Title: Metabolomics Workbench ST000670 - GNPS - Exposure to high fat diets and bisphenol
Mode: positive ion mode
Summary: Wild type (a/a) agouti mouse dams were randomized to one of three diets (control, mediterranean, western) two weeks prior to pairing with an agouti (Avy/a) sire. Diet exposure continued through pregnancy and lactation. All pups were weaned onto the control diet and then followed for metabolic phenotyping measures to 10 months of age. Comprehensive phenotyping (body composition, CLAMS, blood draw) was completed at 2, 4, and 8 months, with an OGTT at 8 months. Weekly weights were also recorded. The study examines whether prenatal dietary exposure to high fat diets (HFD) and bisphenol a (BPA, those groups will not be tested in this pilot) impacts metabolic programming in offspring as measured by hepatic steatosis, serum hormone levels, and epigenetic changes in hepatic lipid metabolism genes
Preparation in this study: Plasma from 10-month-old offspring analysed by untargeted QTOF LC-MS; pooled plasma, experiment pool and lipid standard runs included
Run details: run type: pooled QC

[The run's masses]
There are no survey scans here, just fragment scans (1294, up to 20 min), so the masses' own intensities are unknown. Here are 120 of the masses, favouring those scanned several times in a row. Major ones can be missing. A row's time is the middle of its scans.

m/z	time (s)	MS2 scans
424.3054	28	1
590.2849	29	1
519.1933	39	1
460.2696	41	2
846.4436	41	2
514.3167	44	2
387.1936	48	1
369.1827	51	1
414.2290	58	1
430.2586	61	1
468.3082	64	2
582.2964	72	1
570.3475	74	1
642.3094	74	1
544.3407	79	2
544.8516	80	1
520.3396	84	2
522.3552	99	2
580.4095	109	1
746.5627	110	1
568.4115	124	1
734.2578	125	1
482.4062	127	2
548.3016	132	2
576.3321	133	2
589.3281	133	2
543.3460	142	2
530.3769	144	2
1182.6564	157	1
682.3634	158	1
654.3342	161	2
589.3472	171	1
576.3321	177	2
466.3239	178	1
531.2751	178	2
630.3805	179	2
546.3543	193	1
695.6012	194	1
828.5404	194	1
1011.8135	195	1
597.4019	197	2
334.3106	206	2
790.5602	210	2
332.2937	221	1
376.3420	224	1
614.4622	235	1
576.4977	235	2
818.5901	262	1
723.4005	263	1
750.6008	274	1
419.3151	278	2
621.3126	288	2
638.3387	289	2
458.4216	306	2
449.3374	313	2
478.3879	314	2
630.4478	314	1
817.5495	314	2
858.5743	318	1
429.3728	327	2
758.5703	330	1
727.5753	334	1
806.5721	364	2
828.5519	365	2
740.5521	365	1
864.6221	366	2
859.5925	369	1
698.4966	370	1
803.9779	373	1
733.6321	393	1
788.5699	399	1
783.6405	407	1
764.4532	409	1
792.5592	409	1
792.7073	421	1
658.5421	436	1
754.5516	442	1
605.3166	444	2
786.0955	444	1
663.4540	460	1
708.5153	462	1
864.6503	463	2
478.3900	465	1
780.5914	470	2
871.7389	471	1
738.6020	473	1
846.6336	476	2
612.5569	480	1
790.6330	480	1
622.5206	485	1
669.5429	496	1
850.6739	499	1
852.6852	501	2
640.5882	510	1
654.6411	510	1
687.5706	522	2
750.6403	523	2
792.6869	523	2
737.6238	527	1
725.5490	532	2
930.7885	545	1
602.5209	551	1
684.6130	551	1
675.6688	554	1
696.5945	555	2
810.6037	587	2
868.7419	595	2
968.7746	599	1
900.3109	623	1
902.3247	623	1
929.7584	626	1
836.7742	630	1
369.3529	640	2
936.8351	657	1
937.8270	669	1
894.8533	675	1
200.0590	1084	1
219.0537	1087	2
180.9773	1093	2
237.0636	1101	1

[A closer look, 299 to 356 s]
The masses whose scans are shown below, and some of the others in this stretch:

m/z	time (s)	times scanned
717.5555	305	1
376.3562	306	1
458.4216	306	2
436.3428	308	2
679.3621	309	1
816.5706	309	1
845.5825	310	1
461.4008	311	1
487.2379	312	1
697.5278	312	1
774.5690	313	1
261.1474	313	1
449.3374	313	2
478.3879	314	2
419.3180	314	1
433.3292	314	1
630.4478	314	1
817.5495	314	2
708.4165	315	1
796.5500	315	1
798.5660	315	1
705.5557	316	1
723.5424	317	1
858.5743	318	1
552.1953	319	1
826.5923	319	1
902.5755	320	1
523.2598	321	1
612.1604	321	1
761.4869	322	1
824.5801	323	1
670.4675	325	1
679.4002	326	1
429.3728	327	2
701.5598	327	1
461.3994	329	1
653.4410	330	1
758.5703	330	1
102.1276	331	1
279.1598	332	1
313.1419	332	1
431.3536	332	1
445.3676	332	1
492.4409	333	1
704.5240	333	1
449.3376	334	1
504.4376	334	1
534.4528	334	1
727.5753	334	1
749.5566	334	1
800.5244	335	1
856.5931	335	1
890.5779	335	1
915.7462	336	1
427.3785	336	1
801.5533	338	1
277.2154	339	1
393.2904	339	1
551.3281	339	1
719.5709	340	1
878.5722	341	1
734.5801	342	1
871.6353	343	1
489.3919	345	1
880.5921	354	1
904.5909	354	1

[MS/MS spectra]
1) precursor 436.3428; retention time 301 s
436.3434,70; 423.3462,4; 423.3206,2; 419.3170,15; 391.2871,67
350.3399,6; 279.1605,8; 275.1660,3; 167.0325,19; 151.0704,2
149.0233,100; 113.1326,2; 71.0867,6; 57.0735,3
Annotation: C26H46NO4+; most likely C26H42O4 as [M+NH4]+. No structure assigned. Class: Benzene and substituted derivatives.
Assigned peaks: 71.0867: C5H11+ | 149.0233: C8H5O3+ | 167.0325: C8H7O4+ | 279.1605: C16H23O4+ | 350.3399: C23H44NO+ | 391.2871: C24H39O4+ | 419.3170: C26H43O4+ | 436.3434: C26H46NO4+ precursor

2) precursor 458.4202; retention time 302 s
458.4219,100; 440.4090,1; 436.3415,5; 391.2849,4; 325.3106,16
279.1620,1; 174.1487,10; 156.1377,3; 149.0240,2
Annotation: Ion formula probably C27H56NO4+.
Assigned peaks: 156.1377: C9H18NO+ | 174.1487: C9H20NO2+ | 325.3106: C21H41O2+ | 440.4090: C27H54NO3+ | 458.4219: C27H56NO4+ precursor

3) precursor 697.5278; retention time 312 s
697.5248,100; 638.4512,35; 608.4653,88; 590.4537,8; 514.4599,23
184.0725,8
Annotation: C37H75N2NaO6P+; most likely C37H75N2O6P as [M+Na]+. No structure assigned.
Assigned peaks: 638.4512: C34H66NNaO6P+ | 697.5248: C37H75N2NaO6P+ precursor

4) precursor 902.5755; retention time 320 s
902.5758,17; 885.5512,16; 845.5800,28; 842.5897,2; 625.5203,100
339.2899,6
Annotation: Composition C47H85NO13P+; not identified further. Class: Glycerophospholipids.
Assigned peaks: 339.2899: C21H39O3+ | 885.5512: C47H82O13P+ | 902.5758: C47H85NO13P+ precursor

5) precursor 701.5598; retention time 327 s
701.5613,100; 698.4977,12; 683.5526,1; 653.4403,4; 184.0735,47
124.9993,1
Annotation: Fragments are those of a sphingomyelin. Mass fits SM 34:2;O2, C39H77N2O6P, as [M+H]+.
Assigned peaks: 184.0735: C5H15NO4P+ | 701.5613: C39H78N2O6P+ precursor

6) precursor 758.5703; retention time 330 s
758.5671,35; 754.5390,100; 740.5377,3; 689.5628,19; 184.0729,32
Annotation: Ion formula probably C42H81NO8P+. Some main peaks are unassigned, so the spectrum may be mixed.

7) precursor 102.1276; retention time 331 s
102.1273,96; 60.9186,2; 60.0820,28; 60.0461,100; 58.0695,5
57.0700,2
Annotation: C6H16N+; most likely C6H15N as [M+H]+. No structure assigned.

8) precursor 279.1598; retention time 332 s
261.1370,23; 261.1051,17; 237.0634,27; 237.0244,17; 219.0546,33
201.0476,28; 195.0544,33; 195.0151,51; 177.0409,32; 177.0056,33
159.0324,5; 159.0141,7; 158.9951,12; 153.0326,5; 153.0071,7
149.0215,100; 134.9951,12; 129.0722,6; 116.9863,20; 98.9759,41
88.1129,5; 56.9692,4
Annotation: Composition C16H23O4+; not identified further. May be an in-source fragment. Some main peaks are unassigned, so the spectrum may be mixed.

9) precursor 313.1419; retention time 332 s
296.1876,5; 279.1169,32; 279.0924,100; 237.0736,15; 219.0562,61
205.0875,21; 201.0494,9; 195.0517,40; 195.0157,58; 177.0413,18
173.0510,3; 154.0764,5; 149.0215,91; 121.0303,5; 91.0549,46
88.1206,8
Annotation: Ion formula probably C19H21O4+. Some main peaks are unassigned, so the spectrum may be mixed.

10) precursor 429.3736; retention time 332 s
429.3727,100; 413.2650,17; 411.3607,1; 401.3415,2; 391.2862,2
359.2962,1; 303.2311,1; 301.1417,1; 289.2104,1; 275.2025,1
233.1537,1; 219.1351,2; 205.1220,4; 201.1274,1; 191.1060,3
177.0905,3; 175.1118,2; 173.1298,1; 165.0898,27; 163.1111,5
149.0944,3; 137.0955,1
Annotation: C29H49O2+; most likely C29H48O2 as [M+H]+. No structure assigned. A better scan would help confirm this.
Assigned peaks: 163.1111: C11H15O+ | 165.0898: C10H13O2+ | 175.1118: C12H15O+ | 177.0905: C11H13O2+ | 191.1060: C12H15O2+ | 201.1274: C14H17O+ | 205.1220: C13H17O2+ | 401.3415: C27H45O2+ | 411.3607: C29H47O+ | 429.3727: C29H49O2+ precursor
Chance of each structure for C29H48O2 [M+H]+: 25% Cc1c(C)c2c(c(C)c1O)C=CC(C)(CCCC(C)CCCC(C)CCCC(C)C)O2 | 4% C=C(C)C(CCC(C)CCCC(C)C)CCC1(C)CCc2c(C)c(O)c(C)c(C)c2O1 | 71% not listed

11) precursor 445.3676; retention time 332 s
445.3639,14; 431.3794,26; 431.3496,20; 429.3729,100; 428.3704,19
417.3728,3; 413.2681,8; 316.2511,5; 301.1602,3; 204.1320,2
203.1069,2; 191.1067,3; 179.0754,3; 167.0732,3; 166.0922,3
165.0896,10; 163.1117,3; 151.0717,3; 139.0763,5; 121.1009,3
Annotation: Ion formula probably C29H49O3+. The call may need more than this one scan.

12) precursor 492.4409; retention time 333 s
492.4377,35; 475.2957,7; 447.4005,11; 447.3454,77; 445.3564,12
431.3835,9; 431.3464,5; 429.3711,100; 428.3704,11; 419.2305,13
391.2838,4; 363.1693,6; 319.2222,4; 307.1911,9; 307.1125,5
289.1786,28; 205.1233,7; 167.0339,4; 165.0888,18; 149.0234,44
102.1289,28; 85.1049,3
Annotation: Ion formula probably C31H58NO3+. May be an in-source fragment.

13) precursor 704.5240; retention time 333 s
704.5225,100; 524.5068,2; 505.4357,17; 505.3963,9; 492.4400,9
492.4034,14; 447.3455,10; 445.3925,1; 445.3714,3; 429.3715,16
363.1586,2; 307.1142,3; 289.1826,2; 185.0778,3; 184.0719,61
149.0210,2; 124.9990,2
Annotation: PC 30:1, C38H74NO8P, [M+H]+; phosphatidylcholine by its class-specific fragments.
Assigned peaks: 184.0719: C5H15NO4P+ | 492.4034: C30H54NO4+ | 492.4400: C31H58NO3+ | 505.4357: C29H62O4P+ | 704.5225: C38H75NO8P+ precursor

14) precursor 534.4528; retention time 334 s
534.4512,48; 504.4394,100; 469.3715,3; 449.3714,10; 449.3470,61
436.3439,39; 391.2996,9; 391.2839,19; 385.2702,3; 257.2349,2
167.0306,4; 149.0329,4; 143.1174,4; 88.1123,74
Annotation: Candidate ion formulas, none certain: C33H60NO4+, score 0.74. If C33H60NO4+: assigned ions: 504.4394 C32H58NO3+, 436.3439 C26H46NO4+, 391.2839 C24H39O4+, 88.1123 C5H14N+. Losses from the precursor: CH2O to 504.4394.

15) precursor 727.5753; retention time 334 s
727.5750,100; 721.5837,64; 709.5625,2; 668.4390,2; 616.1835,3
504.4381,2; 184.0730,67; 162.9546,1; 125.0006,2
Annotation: Level 3: SM 36:3;O2 | C41H79N2O6P | [M+H]+. Sum composition; the individual chains are not resolved.
Assigned peaks: 184.0730: C5H15NO4P+ | 727.5750: C41H80N2O6P+ precursor

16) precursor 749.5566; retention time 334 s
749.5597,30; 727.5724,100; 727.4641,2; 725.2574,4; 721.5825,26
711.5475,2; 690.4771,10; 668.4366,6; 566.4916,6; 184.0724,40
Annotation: Comes out with scan 15, and the two masses fit one molecule, C41H79N2O6P, as [M+H]+ there and [M+Na]+ here. So this ion is probably C41H79N2NaO6P+.

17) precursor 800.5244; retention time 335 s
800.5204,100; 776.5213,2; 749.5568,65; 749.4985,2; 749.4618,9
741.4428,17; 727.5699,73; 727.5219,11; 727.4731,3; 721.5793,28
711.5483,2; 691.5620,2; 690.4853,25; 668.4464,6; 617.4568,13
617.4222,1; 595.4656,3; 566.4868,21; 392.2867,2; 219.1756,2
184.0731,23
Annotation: Ion formula probably C44H76NNaO8P+. A better scan would help confirm this.

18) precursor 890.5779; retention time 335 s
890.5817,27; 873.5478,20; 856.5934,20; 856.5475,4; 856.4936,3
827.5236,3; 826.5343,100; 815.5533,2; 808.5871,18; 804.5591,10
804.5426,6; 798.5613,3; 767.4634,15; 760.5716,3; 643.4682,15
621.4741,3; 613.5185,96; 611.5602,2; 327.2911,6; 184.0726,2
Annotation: Composition C46H85NO13P+; not identified further. A better scan would help confirm this.

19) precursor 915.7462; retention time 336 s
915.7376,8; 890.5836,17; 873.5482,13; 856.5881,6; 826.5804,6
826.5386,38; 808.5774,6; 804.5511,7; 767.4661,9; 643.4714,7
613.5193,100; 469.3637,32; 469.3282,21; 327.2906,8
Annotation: Ion formula probably C58H100NaO6+. A better scan would help confirm this.
Assigned peaks: 327.2906: C20H39O3+ | 643.4714: C41H64NaO4+ | 915.7376: C58H100NaO6+ precursor

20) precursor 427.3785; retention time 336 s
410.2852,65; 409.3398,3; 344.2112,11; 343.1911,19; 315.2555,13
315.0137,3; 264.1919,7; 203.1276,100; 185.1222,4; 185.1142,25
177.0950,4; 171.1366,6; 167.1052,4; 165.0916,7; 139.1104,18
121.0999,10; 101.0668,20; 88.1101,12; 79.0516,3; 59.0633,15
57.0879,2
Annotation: Composition C26H51O4+; not identified further.

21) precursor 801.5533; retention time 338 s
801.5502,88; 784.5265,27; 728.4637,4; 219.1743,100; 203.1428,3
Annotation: [M+NH4]+ of C48H69N3O6; best candidate, uncertain: Irganox 3114, CC(C)(C)c1cc(Cn2c(=O)n(Cc3cc(C(C)(C)C)c(O)c(C(C)(C)C)c3)c(=O)n(Cc3cc(C(C)(C)C)c(O)c(C(C)(C)C)c3)c2=O)cc(C(C)(C)C)c1O. Class: Benzene and substituted derivatives.
Assigned peaks: 219.1743: C15H23O+ | 728.4637: C44H62N3O6+ | 784.5265: C48H70N3O6+ | 801.5502: C48H73N4O6+ precursor
Chance of each structure for C48H69N3O6 [M+NH4]+: 66% Irganox 3114, CC(C)(C)c1cc(Cn2c(=O)n(Cc3cc(C(C)(C)C)c(O)c(C(C)(C)C)c3)c(=O)n(Cc3cc(C(C)(C)C)c(O)c(C(C)(C)C)c3)c2=O)cc(C(C)(C)C)c1O | 34% not listed

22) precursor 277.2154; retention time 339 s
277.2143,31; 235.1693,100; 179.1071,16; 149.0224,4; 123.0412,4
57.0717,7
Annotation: C18H29O2+; most likely C18H28O2 as [M+H]+. No structure assigned.
Assigned peaks: 179.1071: C11H15O2+ | 235.1693: C15H23O2+ | 277.2143: C18H29O2+ precursor

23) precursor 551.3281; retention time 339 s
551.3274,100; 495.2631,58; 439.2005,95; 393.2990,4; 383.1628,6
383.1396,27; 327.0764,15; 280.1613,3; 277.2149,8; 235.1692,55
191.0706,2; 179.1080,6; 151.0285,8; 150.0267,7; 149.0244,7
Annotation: C34H48O4P+; most likely C34H47O4P as [M+H]+. No structure assigned. A better scan would help confirm this.
Assigned peaks: 327.0764: C18H16O4P+ | 383.1396: C22H24O4P+ | 439.2005: C26H32O4P+ | 495.2631: C30H40O4P+ | 551.3274: C34H48O4P+ precursor
Chance of each structure for C34H47O4P [M+H]+: 39% bis(2,4-ditert-butylphenyl) phenyl phosphate, CC(C)(C)c1ccc(OP(=O)(Oc2ccccc2)Oc2ccc(C(C)(C)C)cc2C(C)(C)C)c(C(C)(C)C)c1 | 61% not listed

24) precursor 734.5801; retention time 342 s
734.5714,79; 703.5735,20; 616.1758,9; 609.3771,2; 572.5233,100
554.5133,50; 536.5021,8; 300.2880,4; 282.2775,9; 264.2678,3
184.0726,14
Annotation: C40H80NO10+; most likely C40H79NO10 as [M+H]+. No structure assigned. Class: Sphingolipids.
Assigned peaks: 282.2775: C18H36NO+ | 300.2880: C18H38NO2+ | 536.5021: C34H66NO3+ | 554.5133: C34H68NO4+ | 572.5233: C34H70NO5+ | 734.5714: C40H80NO10+ precursor

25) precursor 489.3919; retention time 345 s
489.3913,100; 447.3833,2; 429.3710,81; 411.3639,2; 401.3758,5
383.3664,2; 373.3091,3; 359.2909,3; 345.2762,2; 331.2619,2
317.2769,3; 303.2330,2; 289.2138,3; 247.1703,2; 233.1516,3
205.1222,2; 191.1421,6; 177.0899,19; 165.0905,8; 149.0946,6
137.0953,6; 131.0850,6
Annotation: Composition C31H53O4+; not identified further.
Assigned peaks: 131.0850: C10H11+ | 137.0953: C9H13O+ | 165.0905: C10H13O2+ | 177.0899: C11H13O2+ | 191.1421: C13H19O+ | 289.2138: C19H29O2+ | 401.3758: C28H49O+ | 429.3710: C29H49O2+ | 489.3913: C31H53O4+ precursor

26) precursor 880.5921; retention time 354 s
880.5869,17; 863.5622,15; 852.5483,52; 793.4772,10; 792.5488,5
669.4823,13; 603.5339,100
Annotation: Level 3: PI 36:2 | C45H83O13P | [M+NH4]+.
Assigned peaks: 603.5339: C39H71O4+ | 863.5622: C45H84O13P+ | 880.5869: C45H87NO13P+ precursor

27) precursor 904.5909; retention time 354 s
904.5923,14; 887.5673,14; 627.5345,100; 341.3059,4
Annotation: C47H87NO13P+; most likely C47H83O13P as [M+NH4]+. No structure assigned. Class: Glycerophospholipids.
Assigned peaks: 341.3059: C21H41O3+ | 627.5345: C41H71O4+ | 887.5673: C47H84O13P+ | 904.5923: C47H87NO13P+ precursor

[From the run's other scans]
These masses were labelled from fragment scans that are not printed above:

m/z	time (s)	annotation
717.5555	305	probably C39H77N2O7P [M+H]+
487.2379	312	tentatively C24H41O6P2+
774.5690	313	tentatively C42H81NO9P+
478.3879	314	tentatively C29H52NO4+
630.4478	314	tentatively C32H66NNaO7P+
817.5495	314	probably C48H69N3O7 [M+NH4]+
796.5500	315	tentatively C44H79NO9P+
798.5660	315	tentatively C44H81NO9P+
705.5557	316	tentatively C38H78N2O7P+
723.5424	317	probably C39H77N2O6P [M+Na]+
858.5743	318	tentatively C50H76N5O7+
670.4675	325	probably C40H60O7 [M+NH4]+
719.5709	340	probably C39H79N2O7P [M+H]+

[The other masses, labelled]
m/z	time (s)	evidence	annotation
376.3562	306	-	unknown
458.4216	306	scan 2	tentatively C27H56NO4+
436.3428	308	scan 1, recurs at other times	probably C26H42O4 [M+NH4]+ (perhaps background, or a peak's tail)
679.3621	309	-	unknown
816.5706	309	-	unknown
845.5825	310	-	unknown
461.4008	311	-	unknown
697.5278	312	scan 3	probably C37H75N2O6P [M+Na]+
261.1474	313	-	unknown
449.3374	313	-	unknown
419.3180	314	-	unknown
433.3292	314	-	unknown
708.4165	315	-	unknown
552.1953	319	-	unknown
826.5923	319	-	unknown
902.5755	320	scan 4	C47H85NO13P+
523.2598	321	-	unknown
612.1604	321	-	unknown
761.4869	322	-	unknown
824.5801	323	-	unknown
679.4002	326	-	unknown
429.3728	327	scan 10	probably C29H48O2 [M+H]+
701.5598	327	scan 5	SM 34:2;O2, C39H77N2O6P [M+H]+
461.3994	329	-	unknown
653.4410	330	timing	probably [M+H]+ of the molecule that gives 670.4675 (C40H60O7)
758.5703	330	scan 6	tentatively C42H81NO8P+ (the spectrum may be mixed)
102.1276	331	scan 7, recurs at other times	probably C6H15N [M+H]+ (perhaps background, or a peak's tail)
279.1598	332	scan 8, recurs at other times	probably C16H23O4+ (the spectrum may be mixed) (perhaps background, or a peak's tail)
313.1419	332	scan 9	tentatively C19H21O4+ (the spectrum may be mixed)
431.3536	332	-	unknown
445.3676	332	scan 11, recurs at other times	tentatively C29H49O3+ (perhaps background, or a peak's tail)
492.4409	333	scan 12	tentatively C31H58NO3+
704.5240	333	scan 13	PC 30:1, C38H74NO8P [M+H]+
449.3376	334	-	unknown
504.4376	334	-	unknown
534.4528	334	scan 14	unknown
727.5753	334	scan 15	SM 36:3;O2, C41H79N2O6P [M+H]+
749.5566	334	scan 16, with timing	probably [M+Na]+ of the molecule that gives 727.5753 (SM 36:3;O2)
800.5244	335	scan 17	tentatively C44H76NNaO8P+
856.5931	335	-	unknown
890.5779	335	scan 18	probably C46H85NO13P+
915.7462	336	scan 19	tentatively C58H100NaO6+
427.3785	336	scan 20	probably C26H51O4+
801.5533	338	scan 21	tentatively Irganox 3114, C48H69N3O6 [M+NH4]+, usually a lab contaminant
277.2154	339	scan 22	probably C18H28O2 [M+H]+
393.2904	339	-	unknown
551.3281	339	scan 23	probably C34H47O4P [M+H]+
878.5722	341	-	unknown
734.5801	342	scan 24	probably C40H79NO10 [M+H]+
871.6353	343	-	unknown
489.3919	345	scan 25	C31H53O4+
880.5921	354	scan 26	PI 36:2, C45H83O13P [M+NH4]+
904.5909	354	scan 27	probably C47H83O13P [M+NH4]+

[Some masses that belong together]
- At 325 s, 2 masses probably come from one molecule, C40H60O7: 670.4675 [M+NH4]+ and 653.4410 [M+H]+.
- At 334 s, 2 masses probably come from one molecule, SM 36:3;O2 (C41H79N2O6P): 727.5753 [M+H]+ and 749.5566 [M+Na]+.